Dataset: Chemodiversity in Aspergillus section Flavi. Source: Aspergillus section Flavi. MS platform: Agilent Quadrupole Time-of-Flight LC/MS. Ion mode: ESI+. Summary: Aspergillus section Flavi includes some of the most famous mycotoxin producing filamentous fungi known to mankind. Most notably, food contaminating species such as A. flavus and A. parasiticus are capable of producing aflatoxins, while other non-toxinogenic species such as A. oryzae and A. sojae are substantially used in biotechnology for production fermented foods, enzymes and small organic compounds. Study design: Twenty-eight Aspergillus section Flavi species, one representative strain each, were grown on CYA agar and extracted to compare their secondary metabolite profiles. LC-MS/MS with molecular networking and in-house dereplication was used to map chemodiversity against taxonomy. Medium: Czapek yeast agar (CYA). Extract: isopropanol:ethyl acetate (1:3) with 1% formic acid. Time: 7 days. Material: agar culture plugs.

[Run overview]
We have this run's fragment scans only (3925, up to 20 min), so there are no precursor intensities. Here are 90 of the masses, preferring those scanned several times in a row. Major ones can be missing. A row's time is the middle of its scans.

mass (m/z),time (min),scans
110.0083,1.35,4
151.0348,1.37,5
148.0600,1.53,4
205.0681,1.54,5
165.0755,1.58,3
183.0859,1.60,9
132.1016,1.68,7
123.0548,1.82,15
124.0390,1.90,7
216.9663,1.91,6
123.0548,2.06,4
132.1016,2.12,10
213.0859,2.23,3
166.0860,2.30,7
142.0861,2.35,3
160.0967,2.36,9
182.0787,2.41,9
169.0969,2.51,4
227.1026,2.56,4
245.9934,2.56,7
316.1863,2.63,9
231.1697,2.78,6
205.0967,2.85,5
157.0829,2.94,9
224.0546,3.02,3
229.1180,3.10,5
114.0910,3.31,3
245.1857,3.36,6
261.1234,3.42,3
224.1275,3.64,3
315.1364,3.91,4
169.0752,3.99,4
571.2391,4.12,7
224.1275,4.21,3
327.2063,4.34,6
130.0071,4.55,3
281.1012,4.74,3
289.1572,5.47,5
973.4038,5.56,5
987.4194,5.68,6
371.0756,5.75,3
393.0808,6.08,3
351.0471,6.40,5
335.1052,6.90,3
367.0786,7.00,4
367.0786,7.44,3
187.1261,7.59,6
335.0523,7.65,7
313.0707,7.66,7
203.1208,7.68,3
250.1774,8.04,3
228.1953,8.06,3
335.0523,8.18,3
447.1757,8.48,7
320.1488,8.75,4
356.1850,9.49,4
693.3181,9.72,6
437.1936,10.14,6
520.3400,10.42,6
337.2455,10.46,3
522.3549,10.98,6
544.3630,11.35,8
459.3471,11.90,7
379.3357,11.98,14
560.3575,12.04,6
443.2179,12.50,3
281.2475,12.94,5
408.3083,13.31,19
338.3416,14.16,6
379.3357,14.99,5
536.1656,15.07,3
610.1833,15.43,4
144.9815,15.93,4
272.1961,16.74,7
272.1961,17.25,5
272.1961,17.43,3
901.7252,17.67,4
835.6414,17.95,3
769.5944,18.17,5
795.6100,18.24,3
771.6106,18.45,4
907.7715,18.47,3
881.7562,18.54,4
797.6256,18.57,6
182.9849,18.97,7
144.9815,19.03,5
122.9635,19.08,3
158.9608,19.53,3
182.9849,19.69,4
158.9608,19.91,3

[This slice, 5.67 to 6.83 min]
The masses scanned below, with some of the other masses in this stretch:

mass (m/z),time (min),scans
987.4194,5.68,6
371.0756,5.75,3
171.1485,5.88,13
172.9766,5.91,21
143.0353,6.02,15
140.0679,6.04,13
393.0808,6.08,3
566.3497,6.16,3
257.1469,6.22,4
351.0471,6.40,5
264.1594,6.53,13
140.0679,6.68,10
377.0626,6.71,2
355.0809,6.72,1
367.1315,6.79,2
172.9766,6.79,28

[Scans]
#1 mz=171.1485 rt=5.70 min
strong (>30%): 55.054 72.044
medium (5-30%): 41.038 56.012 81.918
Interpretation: Likely formula C9H18N2O ([M+H]+, ion C9H19N2O+). Confidence 0.96.
Chance of each structure for C9H18N2O [M+H]+:
  3-Cyclohexyl-1,1-dimethylurea, CN(C)C(=O)NC1CCCCC1: 17%
  other: 83%
Peaks:
  41.038 C3H5+
  55.054 C4H7+
  72.044 C3H6NO+ (C6H13N lost)

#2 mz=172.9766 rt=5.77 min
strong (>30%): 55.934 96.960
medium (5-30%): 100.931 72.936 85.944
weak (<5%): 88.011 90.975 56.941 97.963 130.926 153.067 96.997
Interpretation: Likely inorganic or metal-containing ion. Confidence 0.80.

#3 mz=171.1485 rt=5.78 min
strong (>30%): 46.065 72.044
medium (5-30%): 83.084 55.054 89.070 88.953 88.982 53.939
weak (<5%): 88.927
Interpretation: [M+H]+ of C9H18N2O: 3-Cyclohexyl-1,1-dimethylurea, CN(C)C(=O)NC1CCCCC1, or an isomer much like it. Confidence 0.95. Likely class: Organic carbonic acids and derivatives.
Chance of each structure for C9H18N2O [M+H]+:
  3-Cyclohexyl-1,1-dimethylurea, CN(C)C(=O)NC1CCCCC1: 46%
  other: 54%
Peaks:
  46.065 C2H8N+
  55.054 C4H7+
  72.044 C3H6NO+ (C6H13N lost)
  89.070 C3H9N2O+ (C6H10 lost)

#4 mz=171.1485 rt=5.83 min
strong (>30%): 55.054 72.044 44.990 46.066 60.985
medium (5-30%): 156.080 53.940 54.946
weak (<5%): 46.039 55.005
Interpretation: Likely formula C9H18N2O ([M+H]+, ion C9H19N2O+). Confidence 0.95.
Chance of each structure for C9H18N2O [M+H]+:
  3-Cyclohexyl-1,1-dimethylurea, CN(C)C(=O)NC1CCCCC1: 17%
  other: 83%
Peaks:
  46.066 C2H8N+
  55.054 C4H7+
  72.044 C3H6NO+ (C6H13N lost)

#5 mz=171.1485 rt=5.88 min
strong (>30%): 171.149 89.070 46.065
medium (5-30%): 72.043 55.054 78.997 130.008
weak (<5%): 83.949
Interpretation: [M+H]+ of C9H18N2O: 3-Cyclohexyl-1,1-dimethylurea, CN(C)C(=O)NC1CCCCC1, or an isomer much like it. Confidence 0.93. Likely class: Organic carbonic acids and derivatives.
Chance of each structure for C9H18N2O [M+H]+:
  3-Cyclohexyl-1,1-dimethylurea, CN(C)C(=O)NC1CCCCC1: 45%
  other: 55%
Peaks:
  46.065 C2H8N+
  55.054 C4H7+
  89.070 C3H9N2O+ (C6H10 lost)
  171.149 C9H19N2O+ (precursor)

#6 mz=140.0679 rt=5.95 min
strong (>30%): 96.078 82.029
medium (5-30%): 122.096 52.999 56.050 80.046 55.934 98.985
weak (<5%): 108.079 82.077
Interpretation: Likely formula C5H11NO2 ([M+Na]+, ion C5H11NNaO2+). Confidence 0.93.
Peaks:
  52.999 CH2NaO+ (C4H9NO lost)
  56.050 C3H6N+ (C2H5NaO2 lost)
  80.046 C3H7NNa+ (C2H4O2 lost)
  96.078 C4H11NNa+ (CO2 lost)

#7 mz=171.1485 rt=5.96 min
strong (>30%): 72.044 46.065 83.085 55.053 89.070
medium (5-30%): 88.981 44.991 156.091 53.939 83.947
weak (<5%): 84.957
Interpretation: [M+H]+ of C9H18N2O: 3-Cyclohexyl-1,1-dimethylurea, CN(C)C(=O)NC1CCCCC1, or an isomer much like it. Confidence 0.95. Likely class: Organic carbonic acids and derivatives.
Chance of each structure for C9H18N2O [M+H]+:
  3-Cyclohexyl-1,1-dimethylurea, CN(C)C(=O)NC1CCCCC1: 45%
  other: 55%
Peaks:
  46.065 C2H8N+
  55.053 C4H7+
  72.044 C3H6NO+ (C6H13N lost)
  83.085 C6H11+ (C3H8N2O lost)
  89.070 C3H9N2O+ (C6H10 lost)

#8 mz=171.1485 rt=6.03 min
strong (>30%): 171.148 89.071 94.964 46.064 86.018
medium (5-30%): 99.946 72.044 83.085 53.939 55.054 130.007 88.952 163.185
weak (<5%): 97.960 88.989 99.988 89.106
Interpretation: Ion formula probably C9H19N2O+. Confidence 0.71.
Chance of each structure for C9H18N2O [M+H]+:
  3-Cyclohexyl-1,1-dimethylurea, CN(C)C(=O)NC1CCCCC1: 28%
  other: 72%
Peaks:
  46.064 C2H8N+
  55.054 C4H7+
  72.044 C3H6NO+ (C6H13N lost)
  83.085 C6H11+ (C3H8N2O lost)
  89.071 C3H9N2O+ (C6H10 lost)
  171.148 C9H19N2O+ (precursor)

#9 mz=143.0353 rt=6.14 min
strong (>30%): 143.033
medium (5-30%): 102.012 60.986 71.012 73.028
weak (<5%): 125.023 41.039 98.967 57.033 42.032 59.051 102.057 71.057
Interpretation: Low-mass fragments fit 125.023 C6H5O3+, 73.028 C3H5O2+, 57.033 C3H5O+, 41.039 C3H5+. No confident formula. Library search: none.

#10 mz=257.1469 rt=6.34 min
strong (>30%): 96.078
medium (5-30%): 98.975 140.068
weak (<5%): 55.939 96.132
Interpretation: Ion formula C10H22N2NaO4+; adduct and structure open. Confidence 0.97.
Peaks:
  96.078 C4H11NNa+
  140.068 C5H11NNaO2+

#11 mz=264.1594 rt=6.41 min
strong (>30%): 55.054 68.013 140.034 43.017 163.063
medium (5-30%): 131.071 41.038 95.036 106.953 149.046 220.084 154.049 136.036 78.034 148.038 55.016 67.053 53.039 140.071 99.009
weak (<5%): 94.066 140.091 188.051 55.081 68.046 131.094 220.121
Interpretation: Likely formula C15H21NO3 ([M+H]+, ion C15H22NO3+). Confidence 0.77.
Chance of each structure for C15H21NO3 [M+H]+:
  Pyridoxatin, C=CC1CC(C)CC(C)C1c1c(O)ccn(O)c1=O: 38%
  other: 62%
Peaks:
  41.038 C3H5+
  43.017 C2H3O+
  53.039 C4H5+
  55.054 C4H7+
  67.053 C5H7+
  68.013 C3H2NO+
  78.034 C5H4N+
  95.036 C5H5NO+•
  140.034 C6H6NO3+
  140.071 C7H10NO2+
  149.046 C8H7NO2+•
  154.049 C7H8NO3+
  163.063 C9H9NO2+•

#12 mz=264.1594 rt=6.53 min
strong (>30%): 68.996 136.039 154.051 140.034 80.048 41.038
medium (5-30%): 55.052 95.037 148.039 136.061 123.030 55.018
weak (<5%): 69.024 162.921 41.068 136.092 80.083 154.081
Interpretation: Ion formula C15H22NO3+; adduct and structure open. Confidence 0.92.
Chance of each structure for C15H21NO3 [M+H]+:
  Pyridoxatin, C=CC1CC(C)CC(C)C1c1c(O)ccn(O)c1=O: 16%
  other: 84%
Peaks:
  41.038 C3H5+
  55.018 C3H3O+
  68.996 C3HO2+
  95.037 C5H5NO+•
  136.039 C7H6NO2+
  140.034 C6H6NO3+
  148.039 C8H6NO2+

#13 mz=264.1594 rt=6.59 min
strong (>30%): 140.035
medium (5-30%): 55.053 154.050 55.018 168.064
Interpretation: Likely formula C15H21NO3 ([M+H]+, ion C15H22NO3+). Confidence 0.95.
Chance of each structure for C15H21NO3 [M+H]+:
  Pyridoxatin, C=CC1CC(C)CC(C)C1c1c(O)ccn(O)c1=O: 38%
  CC1CCC2C(C1)c1c(ccn(O)c1=O)OC2(C)C: 11%
  C=C(C)C1CCC(C)CC1c1c(O)ccn(O)c1=O: 7%
  CC1CC(C)C2c3c(ccn(O)c3=O)OC(C)C2C1 (in silico): 5%
  other: 39%
Peaks:
  55.018 C3H3O+
  55.053 C4H7+
  140.035 C6H6NO3+
  154.050 C7H8NO3+

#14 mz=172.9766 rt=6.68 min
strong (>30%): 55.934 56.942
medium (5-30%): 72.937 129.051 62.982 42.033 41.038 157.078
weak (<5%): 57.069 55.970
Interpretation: Likely inorganic or metal-containing ion. Confidence 0.80.

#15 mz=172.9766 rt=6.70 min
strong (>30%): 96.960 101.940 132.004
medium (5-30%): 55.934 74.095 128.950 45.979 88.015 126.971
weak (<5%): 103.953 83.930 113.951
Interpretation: Likely inorganic or metal-containing ion. Confidence 0.80.

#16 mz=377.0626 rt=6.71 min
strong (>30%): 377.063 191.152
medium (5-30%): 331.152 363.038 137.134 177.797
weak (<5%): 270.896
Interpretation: Ion formula probably C19H14NaO7+. This scan alone may not settle the call.

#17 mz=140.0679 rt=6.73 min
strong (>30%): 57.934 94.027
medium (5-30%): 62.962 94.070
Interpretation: Ion formula probably C5H11NNaO2+. This scan alone may not settle the call. Some main peaks are unassigned, so the spectrum may be mixed.

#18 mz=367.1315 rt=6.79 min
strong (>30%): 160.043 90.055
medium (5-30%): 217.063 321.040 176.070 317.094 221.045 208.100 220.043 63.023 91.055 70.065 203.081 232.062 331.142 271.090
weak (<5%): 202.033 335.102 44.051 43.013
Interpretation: [M+H]+ of C17H22N2O5S; best candidate, uncertain: COC(=O)C(NC(=O)Cc1ccccc1)C1NC(C(=O)O)C(C)(C)S1. Confidence 0.60.
Chance of each structure for C17H22N2O5S [M+H]+:
  COC(=O)C(NC(=O)Cc1ccccc1)C1NC(C(=O)O)C(C)(C)S1: 60%
  other: 40%
Peaks:
  63.023 C5H3+
  70.065 C4H8N+
  90.055 C3H8NO2+
  91.055 C7H7+
  160.043 C6H10NO2S+
  176.070 C10H10NO2+
  203.081 C11H11N2O2+
  208.100 C8H18NO3S+
  271.090 C15H15N2OS+
  317.094 C16H17N2O3S+

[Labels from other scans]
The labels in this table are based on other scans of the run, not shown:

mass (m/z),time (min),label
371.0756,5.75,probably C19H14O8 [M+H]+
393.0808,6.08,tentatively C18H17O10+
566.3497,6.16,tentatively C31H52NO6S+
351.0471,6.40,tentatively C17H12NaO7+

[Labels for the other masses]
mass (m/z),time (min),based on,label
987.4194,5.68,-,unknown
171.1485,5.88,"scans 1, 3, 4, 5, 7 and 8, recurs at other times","3-Cyclohexyl-1,1-dimethylurea or an isomer, C9H18N2O [M+H]+ (perhaps background, or a peak's tail)"
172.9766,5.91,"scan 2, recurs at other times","probably an inorganic or metal-containing ion (perhaps background, or a peak's tail)"
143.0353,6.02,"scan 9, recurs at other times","unknown (perhaps background, or a peak's tail)"
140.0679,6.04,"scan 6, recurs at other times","probably C5H11NO2 [M+Na]+ (perhaps background, or a peak's tail)"
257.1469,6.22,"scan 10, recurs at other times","C10H22N2NaO4+ (perhaps background, or a peak's tail)"
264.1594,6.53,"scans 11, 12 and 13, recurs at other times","probably C15H21NO3 [M+H]+ (perhaps background, or a peak's tail)"
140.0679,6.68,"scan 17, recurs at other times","tentatively C5H11NNaO2+ (the spectrum may be mixed) (perhaps background, or a peak's tail)"
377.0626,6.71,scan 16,tentatively C19H14NaO7+
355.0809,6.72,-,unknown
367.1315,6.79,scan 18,"tentatively COC(=O)C(NC(=O)Cc1ccccc1)C1NC(C(=O)O)C(C)(C)S1, C17H22N2O5S [M+H]+"
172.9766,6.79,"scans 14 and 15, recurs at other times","probably an inorganic or metal-containing ion (perhaps background, or a peak's tail)"